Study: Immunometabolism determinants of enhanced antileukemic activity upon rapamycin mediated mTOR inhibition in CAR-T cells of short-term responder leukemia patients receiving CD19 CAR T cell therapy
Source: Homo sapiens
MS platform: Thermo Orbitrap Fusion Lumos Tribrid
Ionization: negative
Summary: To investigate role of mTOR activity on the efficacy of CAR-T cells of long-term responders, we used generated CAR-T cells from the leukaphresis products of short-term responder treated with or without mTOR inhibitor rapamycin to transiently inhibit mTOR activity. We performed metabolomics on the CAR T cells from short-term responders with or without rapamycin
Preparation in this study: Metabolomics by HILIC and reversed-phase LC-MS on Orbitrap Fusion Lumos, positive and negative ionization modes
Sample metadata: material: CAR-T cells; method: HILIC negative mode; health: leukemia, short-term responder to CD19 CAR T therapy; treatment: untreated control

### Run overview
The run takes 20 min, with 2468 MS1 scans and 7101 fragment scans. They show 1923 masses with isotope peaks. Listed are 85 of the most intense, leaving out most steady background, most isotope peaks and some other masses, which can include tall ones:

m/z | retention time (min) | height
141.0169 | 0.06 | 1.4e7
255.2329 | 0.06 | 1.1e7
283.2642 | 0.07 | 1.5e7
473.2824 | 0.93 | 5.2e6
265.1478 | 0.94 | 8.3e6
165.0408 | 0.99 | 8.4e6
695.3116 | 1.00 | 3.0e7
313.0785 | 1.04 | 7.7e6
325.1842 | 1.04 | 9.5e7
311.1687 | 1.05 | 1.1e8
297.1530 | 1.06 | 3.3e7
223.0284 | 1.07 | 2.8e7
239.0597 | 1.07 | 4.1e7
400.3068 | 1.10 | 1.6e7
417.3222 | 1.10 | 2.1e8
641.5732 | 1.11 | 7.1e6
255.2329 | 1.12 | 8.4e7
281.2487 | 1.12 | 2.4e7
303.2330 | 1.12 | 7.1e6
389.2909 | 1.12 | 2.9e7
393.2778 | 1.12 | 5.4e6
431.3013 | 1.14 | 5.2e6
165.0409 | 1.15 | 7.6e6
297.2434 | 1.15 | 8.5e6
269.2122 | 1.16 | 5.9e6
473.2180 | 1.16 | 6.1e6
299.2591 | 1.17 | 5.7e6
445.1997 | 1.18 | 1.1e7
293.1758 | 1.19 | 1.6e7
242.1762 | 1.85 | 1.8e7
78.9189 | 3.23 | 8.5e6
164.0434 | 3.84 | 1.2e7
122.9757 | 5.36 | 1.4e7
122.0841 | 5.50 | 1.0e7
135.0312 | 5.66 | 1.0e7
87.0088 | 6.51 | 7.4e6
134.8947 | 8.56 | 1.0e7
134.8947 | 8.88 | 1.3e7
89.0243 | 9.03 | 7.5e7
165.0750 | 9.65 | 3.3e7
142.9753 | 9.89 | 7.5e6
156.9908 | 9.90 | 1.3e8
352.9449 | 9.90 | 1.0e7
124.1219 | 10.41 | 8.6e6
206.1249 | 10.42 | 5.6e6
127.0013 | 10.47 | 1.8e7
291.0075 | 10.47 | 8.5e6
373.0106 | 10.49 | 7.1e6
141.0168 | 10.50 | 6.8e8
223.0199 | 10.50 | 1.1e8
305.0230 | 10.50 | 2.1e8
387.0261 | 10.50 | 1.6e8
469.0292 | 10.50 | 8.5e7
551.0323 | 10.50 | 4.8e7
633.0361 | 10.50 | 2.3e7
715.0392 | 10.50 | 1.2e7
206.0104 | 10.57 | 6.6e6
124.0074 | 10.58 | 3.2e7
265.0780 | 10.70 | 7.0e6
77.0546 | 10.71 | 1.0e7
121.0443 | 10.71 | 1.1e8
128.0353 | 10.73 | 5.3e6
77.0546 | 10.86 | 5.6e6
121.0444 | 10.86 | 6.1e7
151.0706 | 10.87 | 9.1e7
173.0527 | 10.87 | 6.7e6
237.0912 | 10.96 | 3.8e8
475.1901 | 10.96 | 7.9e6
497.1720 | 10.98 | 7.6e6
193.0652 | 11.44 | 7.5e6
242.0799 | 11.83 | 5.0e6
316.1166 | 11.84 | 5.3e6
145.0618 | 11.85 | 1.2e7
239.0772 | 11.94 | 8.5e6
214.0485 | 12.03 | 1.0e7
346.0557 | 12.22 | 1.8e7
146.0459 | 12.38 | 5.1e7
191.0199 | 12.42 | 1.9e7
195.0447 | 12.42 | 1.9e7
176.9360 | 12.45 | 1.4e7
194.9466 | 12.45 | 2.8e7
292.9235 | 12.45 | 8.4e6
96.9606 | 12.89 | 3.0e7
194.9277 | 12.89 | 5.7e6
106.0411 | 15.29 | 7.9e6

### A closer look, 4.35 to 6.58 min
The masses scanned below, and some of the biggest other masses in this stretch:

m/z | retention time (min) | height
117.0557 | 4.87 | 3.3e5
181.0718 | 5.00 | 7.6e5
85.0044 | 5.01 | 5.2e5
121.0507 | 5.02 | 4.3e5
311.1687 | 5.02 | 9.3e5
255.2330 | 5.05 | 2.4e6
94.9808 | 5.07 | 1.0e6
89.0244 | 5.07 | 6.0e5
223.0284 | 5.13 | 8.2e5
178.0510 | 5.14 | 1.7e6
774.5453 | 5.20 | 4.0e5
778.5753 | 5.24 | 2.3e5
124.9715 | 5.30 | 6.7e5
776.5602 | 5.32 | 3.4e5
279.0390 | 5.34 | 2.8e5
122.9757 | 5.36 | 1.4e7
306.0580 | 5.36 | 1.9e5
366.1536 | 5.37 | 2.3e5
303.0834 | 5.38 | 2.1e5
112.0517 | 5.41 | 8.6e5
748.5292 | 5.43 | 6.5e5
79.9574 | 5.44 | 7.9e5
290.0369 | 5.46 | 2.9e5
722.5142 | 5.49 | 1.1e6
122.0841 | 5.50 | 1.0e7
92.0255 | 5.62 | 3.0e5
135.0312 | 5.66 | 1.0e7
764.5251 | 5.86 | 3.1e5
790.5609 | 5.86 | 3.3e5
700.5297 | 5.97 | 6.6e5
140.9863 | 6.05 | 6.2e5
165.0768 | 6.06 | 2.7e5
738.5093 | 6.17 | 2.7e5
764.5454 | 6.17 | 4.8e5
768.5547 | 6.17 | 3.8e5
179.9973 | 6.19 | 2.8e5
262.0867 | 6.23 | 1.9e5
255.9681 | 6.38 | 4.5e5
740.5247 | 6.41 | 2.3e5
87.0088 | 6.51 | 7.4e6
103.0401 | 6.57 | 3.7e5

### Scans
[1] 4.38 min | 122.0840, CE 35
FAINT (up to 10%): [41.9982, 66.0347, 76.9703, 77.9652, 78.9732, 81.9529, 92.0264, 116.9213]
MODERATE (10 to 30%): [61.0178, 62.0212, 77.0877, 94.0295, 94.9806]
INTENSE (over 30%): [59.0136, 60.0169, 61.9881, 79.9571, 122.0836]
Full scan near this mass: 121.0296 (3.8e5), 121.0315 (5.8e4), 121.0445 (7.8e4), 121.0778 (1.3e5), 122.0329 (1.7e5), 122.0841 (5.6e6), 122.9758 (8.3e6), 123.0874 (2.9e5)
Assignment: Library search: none. Formula: undetermined. Low-mass fragments fit 66.0347 C4H4N-.

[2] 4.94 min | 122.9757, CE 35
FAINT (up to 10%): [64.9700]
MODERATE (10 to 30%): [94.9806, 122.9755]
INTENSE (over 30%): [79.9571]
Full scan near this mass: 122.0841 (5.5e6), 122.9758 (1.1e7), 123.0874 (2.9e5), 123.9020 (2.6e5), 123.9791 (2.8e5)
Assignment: Likely formula C2H4O4S ([M-H]-, ion C2H3O4S-). Estimated probability 1.00. Likely class: Organic sulfonic acids and derivatives.
Annotated peaks: 94.9806: CH3O3S- loss of CO | 122.9755: C2H3O4S- (precursor)
Candidates for C2H4O4S [M-H]-, with the chance of each: Sulfoacetaldehyde, O=CCS(=O)(=O)O: 0.48 | oxirane-2-sulfonic acid, O=S(=O)(O)C1CO1: 0.04 | other: 0.48

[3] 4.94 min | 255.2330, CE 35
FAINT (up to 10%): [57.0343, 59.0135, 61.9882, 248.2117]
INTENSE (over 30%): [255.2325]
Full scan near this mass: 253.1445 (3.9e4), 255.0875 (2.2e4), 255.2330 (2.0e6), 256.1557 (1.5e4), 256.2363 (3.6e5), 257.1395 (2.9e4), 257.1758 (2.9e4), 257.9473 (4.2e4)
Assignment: The ion is C16H31O2-. Estimated probability 1.00.
Annotated peaks: 57.0343: C3H5O- loss of C13H26O | 59.0135: C2H3O2- loss of C14H28 | 255.2325: C16H31O2- (precursor)

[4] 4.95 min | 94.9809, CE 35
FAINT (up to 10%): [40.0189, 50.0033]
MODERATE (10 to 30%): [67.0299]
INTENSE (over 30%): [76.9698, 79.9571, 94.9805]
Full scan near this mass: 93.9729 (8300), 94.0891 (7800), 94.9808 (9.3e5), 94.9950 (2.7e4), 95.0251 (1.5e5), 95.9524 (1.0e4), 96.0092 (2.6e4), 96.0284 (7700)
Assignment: The ion is CH3O3S-. Possibly formed in the source. Estimated probability 0.95.
Annotated peaks: 76.9698: CHO2S- loss of H2O | 94.9805: CH3O3S- (precursor)

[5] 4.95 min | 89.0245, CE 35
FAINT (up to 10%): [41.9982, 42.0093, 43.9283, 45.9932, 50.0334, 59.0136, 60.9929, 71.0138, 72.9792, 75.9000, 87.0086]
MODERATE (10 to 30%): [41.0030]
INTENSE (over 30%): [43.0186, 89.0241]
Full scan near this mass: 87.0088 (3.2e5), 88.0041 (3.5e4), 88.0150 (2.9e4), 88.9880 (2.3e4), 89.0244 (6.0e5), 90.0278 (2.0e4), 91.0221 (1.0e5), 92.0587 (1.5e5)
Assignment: The ion is C3H5O3-. Estimated probability 1.00.
Annotated peaks: 41.0030: C2HO- loss of CH4O2 | 43.0186: C2H3O- loss of CH2O2 | 59.0136: C2H3O2- loss of CH2O | 89.0241: C3H5O3- (precursor)

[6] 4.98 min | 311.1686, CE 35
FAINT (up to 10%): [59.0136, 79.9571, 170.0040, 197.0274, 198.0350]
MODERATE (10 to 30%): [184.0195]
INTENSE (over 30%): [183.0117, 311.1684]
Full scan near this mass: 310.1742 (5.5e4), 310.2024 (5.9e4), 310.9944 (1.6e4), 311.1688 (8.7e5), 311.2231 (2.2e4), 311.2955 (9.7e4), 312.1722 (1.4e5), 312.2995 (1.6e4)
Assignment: Likely formula C17H28O3S ([M-H]-, ion C17H27O3S-). Estimated probability 0.99. Likely class: Benzene and substituted derivatives.
Annotated peaks: 183.0117: C8H7O3S- loss of C9H20 | 184.0195: C8H8O3S-• | 197.0274: C9H9O3S- loss of C8H18 | 311.1684: C17H27O3S- (precursor)
Candidates for C17H28O3S [M-H]-, with the chance of each: 4-undecan-3-ylbenzenesulfonic acid, CCCCCCCCC(CC)c1ccc(S(=O)(=O)O)cc1: 0.13 | 4-undecan-6-ylbenzenesulfonic acid, CCCCCC(CCCCC)c1ccc(S(=O)(=O)O)cc1: 0.11 | C11-LAS, CCCCCCC(CCCC)c1ccc(S(=O)(=O)O)cc1: 0.07 | 4-undecan-2-ylbenzenesulfonic acid, CCCCCCCCCC(C)c1ccc(S(=O)(=O)O)cc1: 0.07 | other: 0.62

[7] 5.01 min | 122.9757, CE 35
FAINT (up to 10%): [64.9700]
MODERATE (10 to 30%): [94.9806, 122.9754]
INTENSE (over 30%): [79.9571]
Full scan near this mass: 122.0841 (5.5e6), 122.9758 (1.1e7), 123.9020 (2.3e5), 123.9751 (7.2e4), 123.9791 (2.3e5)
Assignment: Likely formula C2H4O4S ([M-H]-, ion C2H3O4S-). Estimated probability 1.00. Likely class: Organic sulfonic acids and derivatives.
Annotated peaks: 94.9806: CH3O3S- loss of CO | 122.9754: C2H3O4S- (precursor)
Candidates for C2H4O4S [M-H]-, with the chance of each: Sulfoacetaldehyde, O=CCS(=O)(=O)O: 0.48 | oxirane-2-sulfonic acid, O=S(=O)(O)C1CO1: 0.04 | other: 0.48

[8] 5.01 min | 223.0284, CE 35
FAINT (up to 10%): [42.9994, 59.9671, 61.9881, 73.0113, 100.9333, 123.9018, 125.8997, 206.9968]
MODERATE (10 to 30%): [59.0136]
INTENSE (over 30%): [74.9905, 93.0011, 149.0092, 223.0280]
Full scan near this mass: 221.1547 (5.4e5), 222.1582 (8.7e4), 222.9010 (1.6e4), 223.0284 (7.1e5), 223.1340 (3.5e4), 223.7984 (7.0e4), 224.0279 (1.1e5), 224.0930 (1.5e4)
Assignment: Precursor ion composition C7H11O6S-; no structure assigned.
Annotated peaks: 59.0136: C2H3O2- loss of C5H8O4S | 74.9905: C2H3OS- loss of C5H8O5 | 93.0011: C2H5O2S- loss of C5H6O4 | 149.0092: C4H5O6- loss of C3H6S | 206.9968: C6H7O6S- loss of CH4 | 223.0280: C7H11O6S- (precursor)

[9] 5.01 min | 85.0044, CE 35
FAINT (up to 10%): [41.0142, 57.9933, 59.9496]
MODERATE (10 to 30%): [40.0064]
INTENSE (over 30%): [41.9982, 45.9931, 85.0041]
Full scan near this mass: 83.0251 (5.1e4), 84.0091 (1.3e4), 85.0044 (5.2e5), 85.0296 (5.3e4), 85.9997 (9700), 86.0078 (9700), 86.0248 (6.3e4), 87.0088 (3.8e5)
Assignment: The ion is C2HN2O2-. Estimated probability 0.92.
Annotated peaks: 41.9982: CNO- loss of HNCO | 57.9933: CNO2- loss of HCN | 85.0041: C2HN2O2- (precursor)

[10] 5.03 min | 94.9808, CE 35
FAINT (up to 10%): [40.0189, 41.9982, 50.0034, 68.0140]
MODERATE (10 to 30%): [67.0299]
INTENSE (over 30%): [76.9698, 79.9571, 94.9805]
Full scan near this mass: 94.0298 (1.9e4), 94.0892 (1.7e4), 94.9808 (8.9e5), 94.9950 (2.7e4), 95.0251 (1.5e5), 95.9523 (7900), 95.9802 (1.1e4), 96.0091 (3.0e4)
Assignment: The ion is CH3O3S-. Possibly formed in the source. Estimated probability 0.94.
Annotated peaks: 76.9698: CHO2S- loss of H2O | 94.9805: CH3O3S- (precursor)

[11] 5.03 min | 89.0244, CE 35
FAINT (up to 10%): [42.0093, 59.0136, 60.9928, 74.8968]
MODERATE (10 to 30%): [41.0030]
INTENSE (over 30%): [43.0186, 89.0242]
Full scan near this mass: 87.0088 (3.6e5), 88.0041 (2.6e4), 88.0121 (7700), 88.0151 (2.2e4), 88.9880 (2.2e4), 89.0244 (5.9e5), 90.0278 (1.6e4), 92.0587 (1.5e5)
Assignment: The ion is C3H5O3-. Estimated probability 1.00.
Annotated peaks: 41.0030: C2HO- loss of CH4O2 | 43.0186: C2H3O- loss of CH2O2 | 59.0136: C2H3O2- loss of CH2O | 89.0242: C3H5O3- (precursor)

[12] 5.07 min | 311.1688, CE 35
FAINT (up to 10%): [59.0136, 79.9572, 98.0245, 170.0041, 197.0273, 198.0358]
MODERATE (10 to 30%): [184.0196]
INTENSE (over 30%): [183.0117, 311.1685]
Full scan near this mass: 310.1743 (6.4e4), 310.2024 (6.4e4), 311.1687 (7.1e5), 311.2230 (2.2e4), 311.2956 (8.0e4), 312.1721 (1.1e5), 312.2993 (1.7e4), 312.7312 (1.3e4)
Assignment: Likely formula C17H28O3S ([M-H]-, ion C17H27O3S-). Estimated probability 0.99. Likely class: Benzene and substituted derivatives.
Annotated peaks: 183.0117: C8H7O3S- loss of C9H20 | 184.0196: C8H8O3S-• | 197.0273: C9H9O3S- loss of C8H18 | 311.1685: C17H27O3S- (precursor)
Candidates for C17H28O3S [M-H]-, with the chance of each: 4-undecan-3-ylbenzenesulfonic acid, CCCCCCCCC(CC)c1ccc(S(=O)(=O)O)cc1: 0.13 | 4-undecan-6-ylbenzenesulfonic acid, CCCCCC(CCCCC)c1ccc(S(=O)(=O)O)cc1: 0.11 | C11-LAS, CCCCCCC(CCCC)c1ccc(S(=O)(=O)O)cc1: 0.07 | 4-undecan-2-ylbenzenesulfonic acid, CCCCCCCCCC(C)c1ccc(S(=O)(=O)O)cc1: 0.07 | other: 0.62

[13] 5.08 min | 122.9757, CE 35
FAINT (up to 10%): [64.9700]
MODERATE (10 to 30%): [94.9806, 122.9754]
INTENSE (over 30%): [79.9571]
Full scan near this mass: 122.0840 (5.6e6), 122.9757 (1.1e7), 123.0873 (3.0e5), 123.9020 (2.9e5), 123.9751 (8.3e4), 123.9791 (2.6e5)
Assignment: Likely formula C2H4O4S ([M-H]-, ion C2H3O4S-). Estimated probability 1.00. Likely class: Organic sulfonic acids and derivatives.
Annotated peaks: 94.9806: CH3O3S- loss of CO | 122.9754: C2H3O4S- (precursor)
Candidates for C2H4O4S [M-H]-, with the chance of each: Sulfoacetaldehyde, O=CCS(=O)(=O)O: 0.48 | oxirane-2-sulfonic acid, O=S(=O)(O)C1CO1: 0.04 | other: 0.48

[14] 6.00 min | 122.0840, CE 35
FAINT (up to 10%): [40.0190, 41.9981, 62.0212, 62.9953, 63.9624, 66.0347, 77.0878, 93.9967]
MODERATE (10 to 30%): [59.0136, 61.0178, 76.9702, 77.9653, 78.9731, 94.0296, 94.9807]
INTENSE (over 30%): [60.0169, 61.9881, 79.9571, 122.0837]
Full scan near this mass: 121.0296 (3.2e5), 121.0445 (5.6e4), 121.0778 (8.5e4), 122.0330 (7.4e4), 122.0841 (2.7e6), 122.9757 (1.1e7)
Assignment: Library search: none. Formula: undetermined. Low-mass fragments fit 66.0347 C4H4N-.

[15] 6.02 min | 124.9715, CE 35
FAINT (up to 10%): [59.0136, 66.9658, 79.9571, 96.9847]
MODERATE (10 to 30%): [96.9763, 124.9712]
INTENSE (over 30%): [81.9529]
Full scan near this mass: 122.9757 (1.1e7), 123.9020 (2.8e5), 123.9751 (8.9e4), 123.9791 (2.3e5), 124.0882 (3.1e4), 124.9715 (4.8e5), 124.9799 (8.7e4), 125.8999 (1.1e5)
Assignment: Likely inorganic or metal-containing ion. Estimated probability 0.80.

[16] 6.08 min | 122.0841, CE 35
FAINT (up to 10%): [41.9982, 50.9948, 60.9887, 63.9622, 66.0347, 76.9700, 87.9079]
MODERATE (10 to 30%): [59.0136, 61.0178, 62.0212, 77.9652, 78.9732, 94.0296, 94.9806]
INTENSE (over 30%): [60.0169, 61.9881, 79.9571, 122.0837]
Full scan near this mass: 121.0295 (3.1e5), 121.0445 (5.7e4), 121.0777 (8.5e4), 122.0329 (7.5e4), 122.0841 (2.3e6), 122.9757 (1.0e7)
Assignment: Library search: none. Formula: undetermined. Low-mass fragments fit 66.0347 C4H4N-.

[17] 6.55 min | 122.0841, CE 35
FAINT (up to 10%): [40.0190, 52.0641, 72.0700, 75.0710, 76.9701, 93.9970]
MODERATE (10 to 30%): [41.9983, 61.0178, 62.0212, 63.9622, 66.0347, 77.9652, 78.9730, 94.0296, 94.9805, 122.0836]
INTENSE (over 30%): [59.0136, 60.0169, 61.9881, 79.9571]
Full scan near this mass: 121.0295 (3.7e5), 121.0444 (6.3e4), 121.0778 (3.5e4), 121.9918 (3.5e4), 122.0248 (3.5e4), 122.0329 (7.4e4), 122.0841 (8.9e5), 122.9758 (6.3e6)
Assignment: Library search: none. Formula: undetermined. Low-mass fragments fit 66.0347 C4H4N-.

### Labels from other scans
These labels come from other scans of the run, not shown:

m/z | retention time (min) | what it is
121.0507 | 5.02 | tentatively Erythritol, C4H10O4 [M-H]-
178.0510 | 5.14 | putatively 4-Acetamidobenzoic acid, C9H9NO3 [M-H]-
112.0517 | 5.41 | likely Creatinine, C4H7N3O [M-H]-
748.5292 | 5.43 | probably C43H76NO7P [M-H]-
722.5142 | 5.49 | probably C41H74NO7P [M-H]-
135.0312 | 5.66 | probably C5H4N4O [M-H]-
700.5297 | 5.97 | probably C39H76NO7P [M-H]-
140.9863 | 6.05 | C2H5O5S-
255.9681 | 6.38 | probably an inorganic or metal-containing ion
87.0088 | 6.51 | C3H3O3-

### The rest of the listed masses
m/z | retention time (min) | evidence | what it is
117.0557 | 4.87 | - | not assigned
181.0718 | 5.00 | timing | probably [M+CH3COO]- of the molecule that gives 121.0507 (tentatively Erythritol)
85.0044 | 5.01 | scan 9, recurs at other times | C2HN2O2- (perhaps background, or a peak's tail)
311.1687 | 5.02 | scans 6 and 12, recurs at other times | probably C17H28O3S [M-H]- (perhaps background, or a peak's tail)
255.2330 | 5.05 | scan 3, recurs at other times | C16H31O2- (perhaps background, or a peak's tail)
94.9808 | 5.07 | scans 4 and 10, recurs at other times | probably CH3O3S- (perhaps background, or a peak's tail)
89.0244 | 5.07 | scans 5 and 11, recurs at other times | C3H5O3- (perhaps background, or a peak's tail)
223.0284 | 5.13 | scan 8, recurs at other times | C7H11O6S- (perhaps background, or a peak's tail)
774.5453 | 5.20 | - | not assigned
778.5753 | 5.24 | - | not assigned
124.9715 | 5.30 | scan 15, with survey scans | probably an isotope peak of 122.9757
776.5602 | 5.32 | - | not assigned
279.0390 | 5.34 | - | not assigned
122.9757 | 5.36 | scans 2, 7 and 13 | probably C2H4O4S [M-H]-
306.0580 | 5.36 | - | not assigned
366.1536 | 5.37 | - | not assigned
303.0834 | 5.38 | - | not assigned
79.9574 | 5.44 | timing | probably an in-source fragment of the molecule that gives 122.9757 (C2H4O4S)
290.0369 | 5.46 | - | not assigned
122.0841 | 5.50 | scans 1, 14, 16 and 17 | not assigned
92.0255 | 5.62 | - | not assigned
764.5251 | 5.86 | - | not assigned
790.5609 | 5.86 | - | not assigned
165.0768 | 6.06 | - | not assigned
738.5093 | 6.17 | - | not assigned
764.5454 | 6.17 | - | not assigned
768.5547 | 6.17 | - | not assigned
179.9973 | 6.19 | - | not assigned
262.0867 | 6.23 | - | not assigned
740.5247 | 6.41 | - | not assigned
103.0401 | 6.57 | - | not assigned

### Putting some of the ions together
- At 5.02 min, 2 masses probably come from one molecule, tentatively Erythritol (C4H10O4): 121.0507 [M-H]- and 181.0718 [M+CH3COO]-.
- At 5.36 min, 2 masses probably come from one molecule, C2H4O4S: 122.9757 [M-H]- and 79.9574 fragment.